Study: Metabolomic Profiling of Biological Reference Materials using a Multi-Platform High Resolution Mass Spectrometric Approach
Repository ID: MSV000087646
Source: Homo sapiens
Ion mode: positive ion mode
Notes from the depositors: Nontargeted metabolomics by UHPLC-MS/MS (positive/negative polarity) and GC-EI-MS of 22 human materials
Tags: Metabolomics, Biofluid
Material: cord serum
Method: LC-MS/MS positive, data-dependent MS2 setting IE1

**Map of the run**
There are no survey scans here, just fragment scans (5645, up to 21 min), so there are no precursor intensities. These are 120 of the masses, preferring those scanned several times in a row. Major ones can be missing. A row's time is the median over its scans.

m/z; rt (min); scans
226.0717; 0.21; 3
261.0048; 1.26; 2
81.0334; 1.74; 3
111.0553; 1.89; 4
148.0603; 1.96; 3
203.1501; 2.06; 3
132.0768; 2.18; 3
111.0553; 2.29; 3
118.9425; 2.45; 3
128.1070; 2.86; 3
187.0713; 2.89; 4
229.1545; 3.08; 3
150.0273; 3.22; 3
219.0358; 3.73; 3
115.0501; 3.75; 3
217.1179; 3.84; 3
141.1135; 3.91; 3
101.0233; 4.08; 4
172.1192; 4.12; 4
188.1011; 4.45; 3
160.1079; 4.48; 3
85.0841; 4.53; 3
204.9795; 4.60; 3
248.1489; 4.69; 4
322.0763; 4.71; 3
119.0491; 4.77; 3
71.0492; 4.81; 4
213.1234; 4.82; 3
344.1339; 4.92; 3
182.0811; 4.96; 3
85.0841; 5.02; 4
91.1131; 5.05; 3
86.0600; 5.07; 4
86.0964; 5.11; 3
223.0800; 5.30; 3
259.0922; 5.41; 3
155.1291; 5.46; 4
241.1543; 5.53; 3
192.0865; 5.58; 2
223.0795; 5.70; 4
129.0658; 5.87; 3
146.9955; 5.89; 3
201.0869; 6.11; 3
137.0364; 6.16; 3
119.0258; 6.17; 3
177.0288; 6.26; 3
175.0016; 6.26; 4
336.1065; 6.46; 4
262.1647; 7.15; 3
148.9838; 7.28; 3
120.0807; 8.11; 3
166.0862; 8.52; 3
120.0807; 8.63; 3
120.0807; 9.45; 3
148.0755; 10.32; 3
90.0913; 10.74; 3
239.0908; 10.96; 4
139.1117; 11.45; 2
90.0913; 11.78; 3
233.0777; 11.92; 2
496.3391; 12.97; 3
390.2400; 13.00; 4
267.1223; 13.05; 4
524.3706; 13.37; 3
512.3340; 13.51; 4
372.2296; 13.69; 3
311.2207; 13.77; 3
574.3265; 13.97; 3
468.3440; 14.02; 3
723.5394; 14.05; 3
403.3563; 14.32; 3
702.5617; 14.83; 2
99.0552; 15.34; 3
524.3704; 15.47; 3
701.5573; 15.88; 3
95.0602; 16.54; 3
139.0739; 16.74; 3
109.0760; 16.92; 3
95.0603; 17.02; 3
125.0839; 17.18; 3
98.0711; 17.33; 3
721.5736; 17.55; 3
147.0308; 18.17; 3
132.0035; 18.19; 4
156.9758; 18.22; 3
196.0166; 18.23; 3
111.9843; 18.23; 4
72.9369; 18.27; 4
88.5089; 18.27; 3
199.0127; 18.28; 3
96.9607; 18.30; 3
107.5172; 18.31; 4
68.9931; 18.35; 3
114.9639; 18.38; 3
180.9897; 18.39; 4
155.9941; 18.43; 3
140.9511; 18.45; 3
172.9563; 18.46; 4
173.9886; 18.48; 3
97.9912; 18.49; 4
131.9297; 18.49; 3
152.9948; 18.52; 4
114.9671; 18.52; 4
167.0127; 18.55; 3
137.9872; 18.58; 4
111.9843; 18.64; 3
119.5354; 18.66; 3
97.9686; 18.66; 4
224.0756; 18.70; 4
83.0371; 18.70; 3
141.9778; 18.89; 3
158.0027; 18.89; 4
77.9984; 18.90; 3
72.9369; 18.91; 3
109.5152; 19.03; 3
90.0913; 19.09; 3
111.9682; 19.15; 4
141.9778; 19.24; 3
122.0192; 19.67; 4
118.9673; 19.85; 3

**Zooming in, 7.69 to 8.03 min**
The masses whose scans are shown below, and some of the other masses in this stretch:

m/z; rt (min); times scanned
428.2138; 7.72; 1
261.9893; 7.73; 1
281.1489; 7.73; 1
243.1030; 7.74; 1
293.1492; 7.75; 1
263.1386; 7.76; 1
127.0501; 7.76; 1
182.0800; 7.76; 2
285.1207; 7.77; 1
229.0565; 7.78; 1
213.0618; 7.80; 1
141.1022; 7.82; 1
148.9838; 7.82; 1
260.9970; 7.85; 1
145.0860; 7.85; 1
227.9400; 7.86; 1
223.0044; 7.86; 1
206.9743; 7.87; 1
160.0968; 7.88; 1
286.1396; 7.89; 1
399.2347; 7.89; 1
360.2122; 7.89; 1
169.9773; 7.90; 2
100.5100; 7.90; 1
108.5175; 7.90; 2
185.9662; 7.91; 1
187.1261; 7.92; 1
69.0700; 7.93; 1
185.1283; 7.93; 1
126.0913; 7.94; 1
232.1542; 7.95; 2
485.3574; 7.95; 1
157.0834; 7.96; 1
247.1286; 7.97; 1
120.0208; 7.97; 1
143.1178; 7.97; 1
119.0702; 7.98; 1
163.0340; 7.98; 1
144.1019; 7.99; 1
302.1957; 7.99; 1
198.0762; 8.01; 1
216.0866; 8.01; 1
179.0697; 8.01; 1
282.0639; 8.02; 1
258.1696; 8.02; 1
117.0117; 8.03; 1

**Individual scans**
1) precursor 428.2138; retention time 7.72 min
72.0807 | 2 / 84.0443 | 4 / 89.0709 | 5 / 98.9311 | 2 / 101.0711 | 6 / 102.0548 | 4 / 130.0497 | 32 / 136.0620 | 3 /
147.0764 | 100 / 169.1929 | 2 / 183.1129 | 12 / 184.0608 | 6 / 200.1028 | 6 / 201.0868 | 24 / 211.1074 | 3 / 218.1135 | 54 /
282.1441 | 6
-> C18H30N5O7+; most likely C18H29N5O7 as [M+H]+. No structure assigned. Confidence 1.00. Class: Polypeptides.
Peaks:
- m/z 282.1441 C13H20N3O4+
- m/z 218.1135 C8H16N3O4+
- m/z 201.0868 C8H13N2O4+
- m/z 200.1028 C8H14N3O3+
- m/z 183.1129 C9H15N2O2+
- m/z 147.0764 C5H11N2O3+
- m/z 130.0497 C5H8NO3+
- m/z 101.0711 C4H9N2O+
- m/z 89.0709 C3H9N2O+
Possible structures for C18H29N5O7 [M+H]+ (probability):
- CC(NC(=O)C(NC(=O)C1CCC(=O)N1)C(C)C)C(=O)NC(CCC(N)=O)C(=O)O (in silico), p=0.14
- none of these, p=0.86

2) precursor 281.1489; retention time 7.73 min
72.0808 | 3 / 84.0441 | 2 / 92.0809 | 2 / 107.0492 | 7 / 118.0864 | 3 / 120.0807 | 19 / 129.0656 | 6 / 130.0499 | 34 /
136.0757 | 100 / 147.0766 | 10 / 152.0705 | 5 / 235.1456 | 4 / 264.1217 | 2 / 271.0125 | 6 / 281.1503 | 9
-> C14H20N2O4, [M+H]+: Tyrosyl-Valine or an isomer (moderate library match). CC(C)C(NC(=O)C(N)Cc1ccc(O)cc1)C(=O)O. Class: Carboxylic acids and derivatives.
Peaks:
- m/z 281.1503 precursor
- m/z 136.0757 C8H10NO+
- m/z 120.0807 C8H10N+
- m/z 118.0864 C5H12NO2+
- m/z 84.0441 C4H6NO+

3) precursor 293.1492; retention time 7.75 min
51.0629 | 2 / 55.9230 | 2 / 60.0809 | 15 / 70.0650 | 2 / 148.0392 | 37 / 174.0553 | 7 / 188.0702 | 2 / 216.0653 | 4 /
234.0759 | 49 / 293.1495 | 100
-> Best ion formula, uncertain: C15H21N2O4+. Confidence 0.88.
Peaks:
- m/z 293.1495 precursor
- m/z 234.0759 C12H12NO4+ loss of C3H9N
- m/z 216.0653 C12H10NO3+
- m/z 188.0702 C11H10NO2+
- m/z 174.0553 C10H8NO2+
- m/z 148.0392 C8H6NO2+
- m/z 70.0650 C4H8N+
- m/z 60.0809 C3H10N+
Possible structures (probability):
- C[N+](C)(C)CC(O)CC(=O)Oc1ccc2c(c1)CC(=O)N2 as [M]+ (in silico), p=0.14
- CCCNC(c1ccc2[nH]c(=O)oc2c1)C1COCCO1 as [M+H]+, p=0.04
- none of these, p=0.82

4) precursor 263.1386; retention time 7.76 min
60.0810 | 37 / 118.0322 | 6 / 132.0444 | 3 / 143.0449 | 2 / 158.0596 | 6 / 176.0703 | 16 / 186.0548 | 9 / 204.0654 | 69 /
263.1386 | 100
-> Composition C14H19N2O3+; not identified further. Confidence 0.99.
Peaks:
- m/z 263.1386 precursor
- m/z 204.0654 C11H10NO3+ loss of C3H9N
- m/z 186.0548 C11H8NO2+
- m/z 176.0703 C10H10NO2+ loss of C4H9NO
- m/z 158.0596 C10H8NO+
- m/z 132.0444 C8H6NO+
- m/z 60.0810 C3H10N+

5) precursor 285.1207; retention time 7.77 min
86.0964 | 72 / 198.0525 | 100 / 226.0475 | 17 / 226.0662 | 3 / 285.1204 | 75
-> Composition C14H18N2NaO3+; not identified further. Another ion of the same compound would help confirm this. Confidence 0.97.
Peaks:
- m/z 285.1204 precursor
- m/z 226.0475 C11H9NNaO3+ loss of C3H9N
- m/z 198.0525 C10H9NNaO2+ loss of C4H9NO
- m/z 86.0964 C5H12N+

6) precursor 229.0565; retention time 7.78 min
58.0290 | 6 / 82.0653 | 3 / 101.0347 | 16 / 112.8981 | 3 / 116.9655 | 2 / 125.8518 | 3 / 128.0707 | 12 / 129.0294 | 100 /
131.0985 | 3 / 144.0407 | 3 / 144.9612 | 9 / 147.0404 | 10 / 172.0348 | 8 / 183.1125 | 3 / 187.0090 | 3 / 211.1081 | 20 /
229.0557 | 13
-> C7H9N4O5+; most likely C7H8N4O5 as [M+H]+. No structure assigned. Confidence 0.82.
Peaks:
- m/z 229.0557 precursor
- m/z 172.0348 C5H6N3O4+ loss of C2H3NO
- m/z 147.0404 C4H7N2O4+ loss of C3H2N2O
- m/z 129.0294 C4H5N2O3+
- m/z 101.0347 C3H5N2O2+
- m/z 58.0290 C2H4NO+

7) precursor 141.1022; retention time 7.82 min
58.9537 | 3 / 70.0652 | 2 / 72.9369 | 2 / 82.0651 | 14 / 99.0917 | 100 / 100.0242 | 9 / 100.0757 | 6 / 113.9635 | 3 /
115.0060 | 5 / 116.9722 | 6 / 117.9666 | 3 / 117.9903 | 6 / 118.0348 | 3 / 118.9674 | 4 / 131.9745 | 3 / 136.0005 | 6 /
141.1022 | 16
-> Composition C7H13N2O+; not identified further. May be an in-source fragment. Confidence 1.00.
Peaks:
- m/z 141.1022 precursor
- m/z 100.0757 C5H10NO+ loss of C2H3N
- m/z 99.0917 C5H11N2+ loss of C2H2O
- m/z 82.0651 C5H8N+ loss of C2H5NO

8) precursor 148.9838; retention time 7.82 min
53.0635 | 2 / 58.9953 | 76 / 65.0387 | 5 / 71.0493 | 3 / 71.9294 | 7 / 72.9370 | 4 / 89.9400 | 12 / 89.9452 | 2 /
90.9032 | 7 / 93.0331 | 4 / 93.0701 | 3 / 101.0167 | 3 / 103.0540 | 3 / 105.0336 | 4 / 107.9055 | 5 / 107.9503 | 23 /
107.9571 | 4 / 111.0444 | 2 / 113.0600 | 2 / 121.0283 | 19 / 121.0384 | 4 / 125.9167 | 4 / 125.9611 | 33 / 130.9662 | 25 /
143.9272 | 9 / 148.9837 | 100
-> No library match. Formula: undetermined.

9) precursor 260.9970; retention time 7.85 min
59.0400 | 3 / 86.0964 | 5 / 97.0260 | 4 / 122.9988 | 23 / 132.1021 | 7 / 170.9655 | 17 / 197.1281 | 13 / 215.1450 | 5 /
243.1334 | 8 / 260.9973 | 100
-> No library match. Formula: undetermined.

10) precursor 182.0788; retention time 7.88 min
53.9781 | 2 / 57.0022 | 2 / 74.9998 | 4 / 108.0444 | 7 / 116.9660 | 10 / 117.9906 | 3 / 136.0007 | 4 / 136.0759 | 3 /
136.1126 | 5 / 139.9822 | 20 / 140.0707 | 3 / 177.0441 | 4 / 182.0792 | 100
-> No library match. Formula: undetermined. Low-mass fragments fit 140.0707 C7H10NO2+, 108.0444 C6H6NO+.

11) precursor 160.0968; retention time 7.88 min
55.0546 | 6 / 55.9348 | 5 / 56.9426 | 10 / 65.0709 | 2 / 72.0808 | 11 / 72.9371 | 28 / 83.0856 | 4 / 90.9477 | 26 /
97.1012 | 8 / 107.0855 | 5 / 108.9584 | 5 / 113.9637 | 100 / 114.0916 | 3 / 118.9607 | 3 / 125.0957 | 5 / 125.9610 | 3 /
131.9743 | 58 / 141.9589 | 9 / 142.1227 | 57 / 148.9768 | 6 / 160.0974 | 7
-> Composition C7H14NO3+; not identified further. This scan alone may not settle the call. Much of the strong signal is not assigned to this ion.

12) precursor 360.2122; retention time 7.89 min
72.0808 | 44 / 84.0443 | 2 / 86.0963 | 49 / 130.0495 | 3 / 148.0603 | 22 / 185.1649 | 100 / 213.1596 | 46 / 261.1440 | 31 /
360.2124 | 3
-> C16H30N3O6+; most likely C16H29N3O6 as [M+H]+. No structure assigned. Confidence 0.97. Class: Polypeptides.
Peaks:
- m/z 360.2124 precursor
- m/z 261.1440 C11H21N2O5+ loss of C5H9NO
- m/z 213.1596 C11H21N2O2+
- m/z 185.1649 C10H21N2O+
- m/z 148.0603 C5H10NO4+
- m/z 86.0963 C5H12N+
- m/z 72.0808 C4H10N+
Possible structures for C16H29N3O6 [M+H]+ (probability):
- Leu-Val-Glu, CC(C)CC(N)C(=O)NC(C(=O)NC(CCC(=O)O)C(=O)O)C(C)C, p=0.18
- Ile-Val-Glu, CCC(C)C(N)C(=O)NC(C(=O)NC(CCC(=O)O)C(=O)O)C(C)C, p=0.09
- Val-Leu-Glu, CC(C)CC(NC(=O)C(N)C(C)C)C(=O)NC(CCC(=O)O)C(=O)O, p=0.04
- none of these, p=0.69

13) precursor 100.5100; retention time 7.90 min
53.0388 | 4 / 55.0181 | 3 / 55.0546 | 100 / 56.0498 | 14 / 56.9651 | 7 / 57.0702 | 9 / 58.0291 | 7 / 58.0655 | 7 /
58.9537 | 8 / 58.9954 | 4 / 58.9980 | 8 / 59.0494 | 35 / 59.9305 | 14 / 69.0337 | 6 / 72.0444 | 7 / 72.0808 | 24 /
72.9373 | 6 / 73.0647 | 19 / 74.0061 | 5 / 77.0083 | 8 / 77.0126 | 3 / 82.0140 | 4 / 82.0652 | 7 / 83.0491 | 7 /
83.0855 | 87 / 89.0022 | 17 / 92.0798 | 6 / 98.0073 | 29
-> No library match. Formula: undetermined.

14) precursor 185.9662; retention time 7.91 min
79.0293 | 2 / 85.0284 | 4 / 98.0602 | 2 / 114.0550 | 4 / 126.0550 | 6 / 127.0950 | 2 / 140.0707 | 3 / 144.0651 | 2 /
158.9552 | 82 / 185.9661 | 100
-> Best ion formula, uncertain: C5H5BrN3+. Confidence 0.56.
Peaks:
- m/z 185.9661 precursor
- m/z 158.9552 C4H4BrN2+ loss of HCN

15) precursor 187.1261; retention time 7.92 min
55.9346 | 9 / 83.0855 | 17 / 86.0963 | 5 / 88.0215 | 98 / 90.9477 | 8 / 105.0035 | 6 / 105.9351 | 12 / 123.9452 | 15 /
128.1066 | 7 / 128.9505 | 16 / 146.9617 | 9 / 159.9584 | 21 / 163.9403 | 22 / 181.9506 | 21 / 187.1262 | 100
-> [M+H]+ of C9H18N2S; best candidate, uncertain: 3-cyclohexyl-1,1-dimethylthiourea, CN(C)C(=S)NC1CCCCC1. This scan alone may not settle the call. Confidence 0.53.
Peaks:
- m/z 187.1262 precursor
- m/z 88.0215 C3H6NS+ loss of C6H13N
- m/z 86.0963 C5H12N+
- m/z 83.0855 C6H11+
Possible structures for C9H18N2S [M+H]+ (probability):
- 3-cyclohexyl-1,1-dimethylthiourea, CN(C)C(=S)NC1CCCCC1, p=0.53
- none of these, p=0.47

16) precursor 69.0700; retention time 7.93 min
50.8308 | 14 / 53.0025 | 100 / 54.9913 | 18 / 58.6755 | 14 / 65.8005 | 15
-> Best ion formula, uncertain: C5H9+. This scan alone may not settle the call.

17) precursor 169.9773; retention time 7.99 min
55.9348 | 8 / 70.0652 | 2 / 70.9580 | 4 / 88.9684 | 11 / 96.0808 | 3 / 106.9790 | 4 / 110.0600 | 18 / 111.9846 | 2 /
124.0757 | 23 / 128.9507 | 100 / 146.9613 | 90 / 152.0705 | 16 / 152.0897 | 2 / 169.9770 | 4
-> Likely iron adduct ion: FeC4H6N2O2+. Confidence 0.73.

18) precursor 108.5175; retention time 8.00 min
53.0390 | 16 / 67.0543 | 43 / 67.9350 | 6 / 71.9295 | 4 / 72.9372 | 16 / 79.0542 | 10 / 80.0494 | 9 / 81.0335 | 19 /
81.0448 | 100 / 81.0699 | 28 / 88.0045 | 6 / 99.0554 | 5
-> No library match. Formula: undetermined.

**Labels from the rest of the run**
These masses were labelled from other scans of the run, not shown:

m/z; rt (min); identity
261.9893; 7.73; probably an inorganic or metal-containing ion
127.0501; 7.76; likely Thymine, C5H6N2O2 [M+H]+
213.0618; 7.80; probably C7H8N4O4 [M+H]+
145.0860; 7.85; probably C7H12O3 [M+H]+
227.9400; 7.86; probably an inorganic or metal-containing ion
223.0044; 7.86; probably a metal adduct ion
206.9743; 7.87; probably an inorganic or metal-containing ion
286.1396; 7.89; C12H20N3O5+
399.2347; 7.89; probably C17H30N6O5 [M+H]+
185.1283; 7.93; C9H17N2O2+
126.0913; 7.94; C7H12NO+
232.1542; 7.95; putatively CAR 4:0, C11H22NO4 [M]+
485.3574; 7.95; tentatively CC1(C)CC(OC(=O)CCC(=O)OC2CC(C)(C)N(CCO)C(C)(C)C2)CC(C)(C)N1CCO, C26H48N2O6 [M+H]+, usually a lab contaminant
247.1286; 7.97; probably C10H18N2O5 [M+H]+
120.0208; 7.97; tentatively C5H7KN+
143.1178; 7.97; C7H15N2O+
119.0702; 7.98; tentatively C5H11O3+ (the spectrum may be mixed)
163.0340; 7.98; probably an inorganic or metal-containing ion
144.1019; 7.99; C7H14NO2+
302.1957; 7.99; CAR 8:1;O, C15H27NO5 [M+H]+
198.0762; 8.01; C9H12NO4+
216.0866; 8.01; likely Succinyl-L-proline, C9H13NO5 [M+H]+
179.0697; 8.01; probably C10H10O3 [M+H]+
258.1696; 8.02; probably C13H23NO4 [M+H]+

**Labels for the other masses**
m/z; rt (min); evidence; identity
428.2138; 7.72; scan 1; probably C18H29N5O7 [M+H]+
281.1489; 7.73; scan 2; tentatively Tyrosyl-Valine or an isomer, C14H20N2O4 [M+H]+
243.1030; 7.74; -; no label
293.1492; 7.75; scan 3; tentatively C15H21N2O4+
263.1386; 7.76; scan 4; C14H19N2O3+
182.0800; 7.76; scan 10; no label
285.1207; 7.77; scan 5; probably C14H18N2NaO3+
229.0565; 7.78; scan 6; probably C7H8N4O5 [M+H]+
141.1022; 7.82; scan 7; C7H13N2O+
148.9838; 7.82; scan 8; no label
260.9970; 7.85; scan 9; no label
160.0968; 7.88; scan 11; probably C7H14NO3+ (the spectrum may be mixed)
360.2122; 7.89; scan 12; probably C16H29N3O6 [M+H]+
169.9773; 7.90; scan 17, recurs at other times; probably an iron adduct ion (perhaps background, or a peak's tail)
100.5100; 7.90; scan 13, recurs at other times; no label (perhaps background, or a peak's tail)
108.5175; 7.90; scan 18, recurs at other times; no label (perhaps background, or a peak's tail)
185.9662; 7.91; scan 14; tentatively C5H5BrN3+
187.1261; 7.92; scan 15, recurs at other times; tentatively 3-cyclohexyl-1,1-dimethylthiourea, C9H18N2S [M+H]+ (perhaps background, or a peak's tail)
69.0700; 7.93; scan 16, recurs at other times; tentatively C5H9+ (perhaps background, or a peak's tail)
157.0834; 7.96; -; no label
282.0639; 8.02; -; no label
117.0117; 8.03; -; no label